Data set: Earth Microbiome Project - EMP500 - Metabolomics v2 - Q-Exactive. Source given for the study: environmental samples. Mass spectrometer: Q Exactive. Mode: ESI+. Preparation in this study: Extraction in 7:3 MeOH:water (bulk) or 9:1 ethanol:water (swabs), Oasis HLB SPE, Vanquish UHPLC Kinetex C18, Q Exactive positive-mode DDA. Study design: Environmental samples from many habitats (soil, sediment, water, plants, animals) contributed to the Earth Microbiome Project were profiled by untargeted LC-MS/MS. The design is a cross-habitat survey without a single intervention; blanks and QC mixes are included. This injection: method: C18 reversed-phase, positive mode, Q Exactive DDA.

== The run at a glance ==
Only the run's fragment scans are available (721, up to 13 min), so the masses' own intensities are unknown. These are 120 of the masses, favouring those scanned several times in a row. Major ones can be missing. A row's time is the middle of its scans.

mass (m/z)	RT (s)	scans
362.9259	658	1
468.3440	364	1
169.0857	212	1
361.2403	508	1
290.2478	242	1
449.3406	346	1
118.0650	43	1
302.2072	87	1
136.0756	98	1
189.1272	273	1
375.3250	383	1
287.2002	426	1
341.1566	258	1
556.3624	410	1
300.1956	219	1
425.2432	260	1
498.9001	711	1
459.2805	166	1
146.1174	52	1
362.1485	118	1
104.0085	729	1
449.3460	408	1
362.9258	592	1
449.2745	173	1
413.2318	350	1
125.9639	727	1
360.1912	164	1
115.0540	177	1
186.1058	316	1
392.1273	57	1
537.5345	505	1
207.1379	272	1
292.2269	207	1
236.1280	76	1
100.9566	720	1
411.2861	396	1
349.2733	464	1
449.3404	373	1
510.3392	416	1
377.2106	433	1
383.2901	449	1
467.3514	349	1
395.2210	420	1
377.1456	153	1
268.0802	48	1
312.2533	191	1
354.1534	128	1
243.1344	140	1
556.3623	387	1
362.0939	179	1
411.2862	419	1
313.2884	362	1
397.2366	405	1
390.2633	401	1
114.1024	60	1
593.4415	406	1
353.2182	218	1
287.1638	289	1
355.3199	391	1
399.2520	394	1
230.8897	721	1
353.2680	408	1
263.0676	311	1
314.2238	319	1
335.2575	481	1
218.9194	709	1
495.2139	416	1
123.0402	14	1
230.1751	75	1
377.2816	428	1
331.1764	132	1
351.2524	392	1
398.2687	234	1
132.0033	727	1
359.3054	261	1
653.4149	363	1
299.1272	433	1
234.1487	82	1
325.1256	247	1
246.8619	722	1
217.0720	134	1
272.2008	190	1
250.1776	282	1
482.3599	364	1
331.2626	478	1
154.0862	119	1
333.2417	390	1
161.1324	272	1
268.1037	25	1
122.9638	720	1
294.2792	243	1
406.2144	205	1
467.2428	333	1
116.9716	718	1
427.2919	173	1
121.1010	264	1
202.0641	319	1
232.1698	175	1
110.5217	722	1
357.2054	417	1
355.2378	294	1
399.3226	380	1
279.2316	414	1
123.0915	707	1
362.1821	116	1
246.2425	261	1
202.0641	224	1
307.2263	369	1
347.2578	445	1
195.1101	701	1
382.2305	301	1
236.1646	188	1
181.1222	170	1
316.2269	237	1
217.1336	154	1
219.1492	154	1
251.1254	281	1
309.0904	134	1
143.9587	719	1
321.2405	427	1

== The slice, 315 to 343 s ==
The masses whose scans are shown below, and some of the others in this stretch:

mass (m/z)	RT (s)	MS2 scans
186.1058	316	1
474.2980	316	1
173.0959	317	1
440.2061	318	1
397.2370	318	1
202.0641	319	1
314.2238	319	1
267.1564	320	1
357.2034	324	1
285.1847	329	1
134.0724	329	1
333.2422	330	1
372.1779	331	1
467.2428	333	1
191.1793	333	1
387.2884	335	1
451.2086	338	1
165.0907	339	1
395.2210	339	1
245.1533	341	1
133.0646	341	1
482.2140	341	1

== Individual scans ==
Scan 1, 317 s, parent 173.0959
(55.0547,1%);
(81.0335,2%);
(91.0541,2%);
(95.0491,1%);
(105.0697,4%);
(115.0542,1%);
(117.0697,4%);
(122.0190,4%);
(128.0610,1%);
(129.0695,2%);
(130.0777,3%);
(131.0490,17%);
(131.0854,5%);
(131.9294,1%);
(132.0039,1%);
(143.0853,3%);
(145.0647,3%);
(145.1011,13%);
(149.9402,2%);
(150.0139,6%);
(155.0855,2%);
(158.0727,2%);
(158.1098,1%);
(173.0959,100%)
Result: The ion is C12H13O+. Confidence 1.00.
Peak assignments:
173.0959 = precursor
158.0727 = C11H10O+•
155.0855 = C12H11+ loss of H2O
145.1011 = C11H13+ loss of CO
145.0647 = C10H9O+ loss of C2H4
143.0853 = C11H11+ loss of CH2O
131.0854 = C10H11+ loss of C2H2O
131.0490 = C9H7O+ loss of C3H6
130.0777 = C10H10+•
129.0695 = C10H9+ loss of C2H4O
117.0697 = C9H9+ loss of C3H4O
105.0697 = C8H9+ loss of C4H4O
95.0491 = C6H7O+ loss of C6H6
91.0541 = C7H7+ loss of C5H6O
81.0335 = C5H5O+ loss of C7H8
55.0547 = C4H7+

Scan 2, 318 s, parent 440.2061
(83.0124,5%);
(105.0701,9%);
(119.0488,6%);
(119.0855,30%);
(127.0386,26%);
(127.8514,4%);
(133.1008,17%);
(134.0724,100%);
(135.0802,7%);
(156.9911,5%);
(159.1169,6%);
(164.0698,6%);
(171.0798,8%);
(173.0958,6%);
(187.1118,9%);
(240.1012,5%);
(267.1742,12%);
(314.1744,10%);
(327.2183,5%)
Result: Ion formula probably C25H30NO6+. Confidence 0.65.
Peak assignments:
314.1744 = C19H24NO3+
267.1742 = C19H23O+
240.1012 = C15H14NO2+
187.1118 = C13H15O+
173.0958 = C12H13O+
171.0798 = C12H11O+
164.0698 = C9H10NO2+
159.1169 = C12H15+
135.0802 = C9H11O+
134.0724 = C9H10O+•
133.1008 = C10H13+
127.0386 = C6H7O3+
119.0855 = C9H11+
119.0488 = C8H7O+
105.0701 = C8H9+
83.0124 = C4H3O2+

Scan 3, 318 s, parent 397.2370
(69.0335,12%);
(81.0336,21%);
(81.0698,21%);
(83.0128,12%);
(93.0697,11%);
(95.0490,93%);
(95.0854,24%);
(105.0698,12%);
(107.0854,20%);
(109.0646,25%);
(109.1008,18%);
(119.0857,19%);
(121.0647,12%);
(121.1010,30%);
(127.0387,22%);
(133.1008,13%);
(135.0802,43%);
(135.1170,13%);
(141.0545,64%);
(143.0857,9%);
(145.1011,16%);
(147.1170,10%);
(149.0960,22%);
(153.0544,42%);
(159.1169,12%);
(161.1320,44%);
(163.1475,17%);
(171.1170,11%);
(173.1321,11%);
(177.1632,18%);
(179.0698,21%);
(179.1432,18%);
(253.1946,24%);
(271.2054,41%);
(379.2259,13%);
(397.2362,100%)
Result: The ion is C25H33O4+. Confidence 1.00. Likely class: Prenol lipids.
Peak assignments:
397.2362 = precursor
379.2259 = C25H31O3+ loss of H2O
271.2054 = C19H27O+
253.1946 = C19H25+
179.1432 = C12H19O+
179.0698 = C10H11O3+
177.1632 = C13H21+
173.1321 = C13H17+
171.1170 = C13H15+
163.1475 = C12H19+
161.1320 = C12H17+
159.1169 = C12H15+
153.0544 = C8H9O3+
149.0960 = C10H13O+
147.1170 = C11H15+
145.1011 = C11H13+
143.0857 = C11H11+
141.0545 = C7H9O3+
135.1170 = C10H15+
135.0802 = C9H11O+
133.1008 = C10H13+
127.0387 = C6H7O3+
121.1010 = C9H13+
121.0647 = C8H9O+
119.0857 = C9H11+
109.1008 = C8H13+
109.0646 = C7H9O+
107.0854 = C8H11+
105.0698 = C8H9+
95.0854 = C7H11+
95.0490 = C6H7O+
93.0697 = C7H9+
83.0128 = C4H3O2+
81.0698 = C6H9+
81.0336 = C5H5O+
69.0335 = C4H5O+

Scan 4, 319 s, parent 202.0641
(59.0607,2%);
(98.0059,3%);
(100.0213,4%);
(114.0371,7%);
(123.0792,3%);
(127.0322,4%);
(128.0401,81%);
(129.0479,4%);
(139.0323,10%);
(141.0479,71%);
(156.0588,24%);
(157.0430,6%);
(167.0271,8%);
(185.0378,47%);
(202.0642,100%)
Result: Tentatively Ovothiol A, Cn1cnc(S)c1CC(N)C(=O)O (C7H11N3O2S, [M+H]+). Confidence 0.54. Likely class: Carboxylic acids and derivatives.
Peak assignments:
202.0642 = precursor
185.0378 = C7H9N2O2S+ loss of NH3
167.0271 = C7H7N2OS+ loss of H2O + NH3
157.0430 = C6H9N2OS+ loss of CH3NO
156.0588 = C6H10N3S+ loss of CH2O2
141.0479 = C6H9N2S+ loss of CH3NO2
139.0323 = C6H7N2S+ loss of CH5NO2
129.0479 = C5H9N2S+ loss of C2H3NO2
127.0322 = C5H7N2S+ loss of C2H5NO2
114.0371 = C5H8NS+ loss of C2H4N2O2
100.0213 = C4H6NS+
Candidates for C7H11N3O2S [M+H]+, with the chance of each:
Ovothiol A, Cn1cnc(S)c1CC(N)C(=O)O, p=0.54
Cn1cnc(CC(N)C(=O)O)c1S, p=0.09
Cn1c(CC(N)C(=O)O)c[nH]c1=S, p=0.05
not listed, p=0.32

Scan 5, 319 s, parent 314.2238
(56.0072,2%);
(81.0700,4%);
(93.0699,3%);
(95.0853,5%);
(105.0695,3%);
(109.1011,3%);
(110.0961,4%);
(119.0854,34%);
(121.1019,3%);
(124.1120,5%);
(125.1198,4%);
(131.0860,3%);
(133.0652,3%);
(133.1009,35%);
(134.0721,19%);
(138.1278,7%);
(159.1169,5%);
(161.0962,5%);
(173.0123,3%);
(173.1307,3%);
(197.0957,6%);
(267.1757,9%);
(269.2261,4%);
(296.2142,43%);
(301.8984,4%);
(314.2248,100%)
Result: Losses from the precursor: H2O to 296.2142. Low-mass fragments fit 159.1169 C12H15+, 138.1278 C9H16N+, 133.1009 C10H13+, 131.0860 C10H11+, 124.1120 C8H14N+, 119.0854 C9H11+, 110.0961 C7H12N+, 109.1011 C8H13+, 105.0695 C8H9+, 95.0853 C7H11+, 93.0699 C7H9+, 81.0700 C6H9+. Tentative formulas, best first: C18H33ClNO+, score 0.11.

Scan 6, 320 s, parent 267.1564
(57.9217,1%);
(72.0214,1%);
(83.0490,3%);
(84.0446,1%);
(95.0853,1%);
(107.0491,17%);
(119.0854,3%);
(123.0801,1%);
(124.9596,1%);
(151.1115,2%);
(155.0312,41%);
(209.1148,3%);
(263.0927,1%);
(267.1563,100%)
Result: C13H24NaO4+; most likely C13H24O4 as [M+Na]+. No structure assigned. Confidence 0.93.
Peak assignments:
267.1563 = precursor
209.1148 = C10H18NaO3+ loss of C3H6O
155.0312 = C5H8NaO4+
151.1115 = C10H15O+
119.0854 = C9H11+
107.0491 = C7H7O+
83.0490 = C5H7O+

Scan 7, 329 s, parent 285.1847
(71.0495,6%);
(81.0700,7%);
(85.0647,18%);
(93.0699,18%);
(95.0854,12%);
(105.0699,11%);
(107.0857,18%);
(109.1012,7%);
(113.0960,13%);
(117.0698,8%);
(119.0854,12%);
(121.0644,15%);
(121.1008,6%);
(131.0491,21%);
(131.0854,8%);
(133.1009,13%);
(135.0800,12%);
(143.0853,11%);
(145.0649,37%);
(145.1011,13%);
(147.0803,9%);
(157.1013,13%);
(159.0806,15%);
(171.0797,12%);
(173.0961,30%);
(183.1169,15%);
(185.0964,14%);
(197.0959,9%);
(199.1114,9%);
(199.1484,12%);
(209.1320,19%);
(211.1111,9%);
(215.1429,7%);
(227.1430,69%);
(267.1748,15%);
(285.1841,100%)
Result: The ion is C19H25O2+. Confidence 1.00.
Peak assignments:
285.1841 = precursor
267.1748 = C19H23O+ loss of H2O
227.1430 = C16H19O+ loss of C3H6O
215.1429 = C15H19O+ loss of C4H6O
211.1111 = C15H15O+ loss of C4H10O
209.1320 = C16H17+ loss of C3H8O2
199.1484 = C15H19+ loss of C4H6O2
199.1114 = C14H15O+ loss of C5H10O
197.0959 = C14H13O+ loss of C5H12O
185.0964 = C13H13O+
183.1169 = C14H15+
173.0961 = C12H13O+
171.0797 = C12H11O+
159.0806 = C11H11O+
157.1013 = C12H13+
147.0803 = C10H11O+
145.1011 = C11H13+
145.0649 = C10H9O+
143.0853 = C11H11+
135.0800 = C9H11O+
133.1009 = C10H13+
131.0854 = C10H11+
131.0491 = C9H7O+
121.1008 = C9H13+
121.0644 = C8H9O+
119.0854 = C9H11+
117.0698 = C9H9+
113.0960 = C7H13O+
109.1012 = C8H13+
107.0857 = C8H11+
105.0699 = C8H9+
95.0854 = C7H11+
93.0699 = C7H9+
85.0647 = C5H9O+
81.0700 = C6H9+
71.0495 = C4H7O+

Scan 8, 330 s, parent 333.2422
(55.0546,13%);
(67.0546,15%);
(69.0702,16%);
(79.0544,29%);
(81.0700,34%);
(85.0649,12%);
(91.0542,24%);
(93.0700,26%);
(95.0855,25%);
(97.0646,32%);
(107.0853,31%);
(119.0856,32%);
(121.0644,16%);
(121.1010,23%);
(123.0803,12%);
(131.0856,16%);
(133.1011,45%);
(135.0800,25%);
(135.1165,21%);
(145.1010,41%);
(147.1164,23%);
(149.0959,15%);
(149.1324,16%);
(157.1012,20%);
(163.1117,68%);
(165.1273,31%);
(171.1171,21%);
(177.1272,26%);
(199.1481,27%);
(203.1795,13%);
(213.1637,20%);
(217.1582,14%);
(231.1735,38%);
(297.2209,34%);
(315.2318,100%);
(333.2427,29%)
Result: The ion is C21H33O3+. Confidence 1.00.
Peak assignments:
333.2427 = precursor
315.2318 = C21H31O2+ loss of H2O
297.2209 = C21H29O+ loss of 2 H2O
231.1735 = C16H23O+
217.1582 = C15H21O+
213.1637 = C16H21+
203.1795 = C15H23+
199.1481 = C15H19+
177.1272 = C12H17O+
171.1171 = C13H15+
165.1273 = C11H17O+
163.1117 = C11H15O+
157.1012 = C12H13+
149.1324 = C11H17+
149.0959 = C10H13O+
147.1164 = C11H15+
145.1010 = C11H13+
135.1165 = C10H15+
135.0800 = C9H11O+
133.1011 = C10H13+
131.0856 = C10H11+
123.0803 = C8H11O+
121.1010 = C9H13+
121.0644 = C8H9O+
119.0856 = C9H11+
107.0853 = C8H11+
97.0646 = C6H9O+
95.0855 = C7H11+
93.0700 = C7H9+
91.0542 = C7H7+
85.0649 = C5H9O+
81.0700 = C6H9+
79.0544 = C6H7+
69.0702 = C5H9+
67.0546 = C5H7+
55.0546 = C4H7+

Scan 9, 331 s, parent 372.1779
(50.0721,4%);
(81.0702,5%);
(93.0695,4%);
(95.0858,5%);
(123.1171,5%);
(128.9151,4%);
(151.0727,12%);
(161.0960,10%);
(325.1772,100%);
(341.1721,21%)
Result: Low-mass fragments fit 123.1171 C9H15+, 81.0702 C6H9+. Tentative formulas, best first: C19H27NNaO5+, score 0.19.

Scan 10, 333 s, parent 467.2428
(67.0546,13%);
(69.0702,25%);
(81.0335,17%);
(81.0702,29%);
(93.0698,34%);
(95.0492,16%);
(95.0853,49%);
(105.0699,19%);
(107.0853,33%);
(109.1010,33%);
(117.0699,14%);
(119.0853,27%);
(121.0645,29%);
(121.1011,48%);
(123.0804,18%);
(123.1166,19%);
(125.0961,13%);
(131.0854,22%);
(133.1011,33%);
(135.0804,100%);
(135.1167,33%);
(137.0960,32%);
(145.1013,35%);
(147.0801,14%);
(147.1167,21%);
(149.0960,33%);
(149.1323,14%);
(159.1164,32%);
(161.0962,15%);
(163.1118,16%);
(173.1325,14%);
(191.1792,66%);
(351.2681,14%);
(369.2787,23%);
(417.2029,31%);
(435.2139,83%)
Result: Ion formula probably C28H35O6+. This ion alone may not settle the call. Confidence 0.60.
Peak assignments:
351.2681 = C25H35O+
191.1792 = C14H23+
173.1325 = C13H17+
163.1118 = C11H15O+
161.0962 = C11H13O+
159.1164 = C12H15+
149.1323 = C11H17+
149.0960 = C10H13O+
147.1167 = C11H15+
147.0801 = C10H11O+
145.1013 = C11H13+
137.0960 = C9H13O+
135.1167 = C10H15+
135.0804 = C9H11O+
133.1011 = C10H13+
131.0854 = C10H11+
125.0961 = C8H13O+
123.1166 = C9H15+
123.0804 = C8H11O+
121.1011 = C9H13+
121.0645 = C8H9O+
119.0853 = C9H11+
117.0699 = C9H9+
109.1010 = C8H13+
107.0853 = C8H11+
105.0699 = C8H9+
95.0853 = C7H11+
95.0492 = C6H7O+
93.0698 = C7H9+
81.0702 = C6H9+
81.0335 = C5H5O+
69.0702 = C5H9+
67.0546 = C5H7+

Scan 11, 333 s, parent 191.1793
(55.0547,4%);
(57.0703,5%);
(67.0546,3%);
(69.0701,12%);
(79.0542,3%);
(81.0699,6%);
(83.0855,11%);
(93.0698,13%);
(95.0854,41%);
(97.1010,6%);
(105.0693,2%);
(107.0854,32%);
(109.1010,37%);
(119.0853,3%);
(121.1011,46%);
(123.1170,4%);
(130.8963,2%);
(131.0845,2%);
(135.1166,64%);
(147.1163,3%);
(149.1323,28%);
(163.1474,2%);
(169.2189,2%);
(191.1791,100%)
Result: The ion is C14H23+. Confidence 1.00.
Peak assignments:
191.1791 = precursor
149.1323 = C11H17+ loss of C3H6
147.1163 = C11H15+ loss of C3H8
135.1166 = C10H15+ loss of C4H8
123.1170 = C9H15+ loss of C5H8
121.1011 = C9H13+ loss of C5H10
119.0853 = C9H11+ loss of C5H12
109.1010 = C8H13+ loss of C6H10
107.0854 = C8H11+ loss of C6H12
97.1010 = C7H13+ loss of C7H10
95.0854 = C7H11+ loss of C7H12
93.0698 = C7H9+ loss of C7H14
83.0855 = C6H11+
81.0699 = C6H9+
79.0542 = C6H7+
69.0701 = C5H9+
67.0546 = C5H7+
57.0703 = C4H9+
55.0547 = C4H7+

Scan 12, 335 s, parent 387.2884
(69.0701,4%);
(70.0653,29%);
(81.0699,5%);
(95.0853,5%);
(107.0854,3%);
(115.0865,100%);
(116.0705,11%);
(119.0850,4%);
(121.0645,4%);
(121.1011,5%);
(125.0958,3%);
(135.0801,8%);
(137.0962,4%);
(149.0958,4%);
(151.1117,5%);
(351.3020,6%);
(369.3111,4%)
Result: Low-mass fragments fit 135.0801 C9H11O+, 116.0705 C5H10NO2+, 115.0865 C5H11N2O+, 95.0853 C7H11+, 81.0699 C6H9+, 70.0653 C4H8N+. Often a marker: 70.0653 (proline immonium); isomers are possible.

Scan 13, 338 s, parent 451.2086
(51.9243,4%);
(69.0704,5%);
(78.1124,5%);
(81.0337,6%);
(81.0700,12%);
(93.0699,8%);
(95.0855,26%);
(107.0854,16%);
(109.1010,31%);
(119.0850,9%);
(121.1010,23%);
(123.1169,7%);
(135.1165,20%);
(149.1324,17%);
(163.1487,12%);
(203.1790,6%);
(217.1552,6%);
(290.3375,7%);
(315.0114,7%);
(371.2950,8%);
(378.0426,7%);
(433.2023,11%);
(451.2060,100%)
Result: Low-mass fragments fit 163.1487 C12H19+, 149.1324 C11H17+, 135.1165 C10H15+, 123.1169 C9H15+, 121.1010 C9H13+, 119.0850 C9H11+, 109.1010 C8H13+, 107.0854 C8H11+, 95.0855 C7H11+, 93.0699 C7H9+, 81.0700 C6H9+, 81.0337 C5H5O+, 69.0704 C5H9+. Tentative formulas, best first: C25H32NaO6+, score 0.18.

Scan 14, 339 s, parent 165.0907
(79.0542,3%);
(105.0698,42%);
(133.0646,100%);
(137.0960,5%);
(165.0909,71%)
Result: The ion is C10H13O2+. Confidence 1.00. Likely class: Phenols.
Peak assignments:
165.0909 = precursor
137.0960 = C9H13O+ loss of CO
133.0646 = C9H9O+ loss of CH4O
105.0698 = C8H9+ loss of C2H4O2

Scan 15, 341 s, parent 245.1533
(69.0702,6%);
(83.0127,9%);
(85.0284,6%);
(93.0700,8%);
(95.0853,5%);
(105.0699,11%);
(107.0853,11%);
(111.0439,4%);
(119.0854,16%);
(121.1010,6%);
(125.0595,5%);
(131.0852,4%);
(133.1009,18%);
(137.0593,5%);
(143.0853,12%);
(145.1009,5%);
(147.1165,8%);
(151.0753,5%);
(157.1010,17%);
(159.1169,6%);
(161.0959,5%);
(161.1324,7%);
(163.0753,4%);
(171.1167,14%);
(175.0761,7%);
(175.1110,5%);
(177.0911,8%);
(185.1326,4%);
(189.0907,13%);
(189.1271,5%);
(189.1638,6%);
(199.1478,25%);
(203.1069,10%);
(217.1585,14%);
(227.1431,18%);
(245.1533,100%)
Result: The ion is C16H21O2+. Confidence 1.00.
Peak assignments:
245.1533 = precursor
227.1431 = C16H19O+ loss of H2O
217.1585 = C15H21O+ loss of CO
203.1069 = C13H15O2+ loss of C3H6
199.1478 = C15H19+ loss of CH2O2
189.1638 = C14H21+ loss of C2O2
189.1271 = C13H17O+ loss of C3H4O
189.0907 = C12H13O2+ loss of C4H8
185.1326 = C14H17+ loss of C2H4O2
177.0911 = C11H13O2+ loss of C5H8
175.1110 = C12H15O+ loss of C4H6O
175.0761 = C11H11O2+ loss of C5H10
171.1167 = C13H15+ loss of C3H6O2
163.0753 = C10H11O2+ loss of C6H10
161.1324 = C12H17+ loss of C4H4O2
161.0959 = C11H13O+ loss of C5H8O
159.1169 = C12H15+ loss of C4H6O2
157.1010 = C12H13+ loss of C4H8O2
151.0753 = C9H11O2+ loss of C7H10
147.1165 = C11H15+ loss of C5H6O2
145.1009 = C11H13+
143.0853 = C11H11+
137.0593 = C8H9O2+
133.1009 = C10H13+
131.0852 = C10H11+
125.0595 = C7H9O2+
121.1010 = C9H13+
119.0854 = C9H11+
111.0439 = C6H7O2+
107.0853 = C8H11+
105.0699 = C8H9+
95.0853 = C7H11+
93.0700 = C7H9+
85.0284 = C4H5O2+
83.0127 = C4H3O2+
69.0702 = C5H9+

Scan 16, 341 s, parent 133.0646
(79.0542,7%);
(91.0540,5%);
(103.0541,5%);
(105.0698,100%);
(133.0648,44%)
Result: The ion is C9H9O+. Possibly formed in the source. Confidence 1.00.
Peak assignments:
133.0648 = precursor
105.0698 = C8H9+ loss of CO
103.0541 = C8H7+ loss of CH2O
91.0540 = C7H7+ loss of C2H2O
79.0542 = C6H7+ loss of C3H2O

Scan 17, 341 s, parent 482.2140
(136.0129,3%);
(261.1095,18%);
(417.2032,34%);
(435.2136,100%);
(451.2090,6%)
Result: Tentative formulas, best first: C25H33NNaO7+, score 0.51. The first would be C25H33NO7 as [M+Na]+.

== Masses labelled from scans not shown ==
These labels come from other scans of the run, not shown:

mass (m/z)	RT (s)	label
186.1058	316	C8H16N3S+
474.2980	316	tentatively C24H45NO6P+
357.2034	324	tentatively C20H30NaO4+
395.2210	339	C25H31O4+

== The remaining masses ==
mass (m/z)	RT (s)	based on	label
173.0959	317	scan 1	C12H13O+
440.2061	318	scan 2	tentatively C25H30NO6+
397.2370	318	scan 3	C25H33O4+
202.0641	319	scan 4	tentatively Ovothiol A, C7H11N3O2S [M+H]+
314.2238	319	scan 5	unknown
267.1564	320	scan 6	probably C13H24O4 [M+Na]+
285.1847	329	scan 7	C19H25O2+
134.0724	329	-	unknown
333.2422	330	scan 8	C21H33O3+
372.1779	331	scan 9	unknown
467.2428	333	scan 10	tentatively C28H35O6+
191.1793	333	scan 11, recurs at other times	C14H23+ (perhaps background, or a peak's tail)
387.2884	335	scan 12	unknown
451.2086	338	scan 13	unknown
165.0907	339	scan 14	C10H13O2+
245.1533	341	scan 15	C16H21O2+
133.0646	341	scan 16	C9H9O+
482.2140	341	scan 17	unknown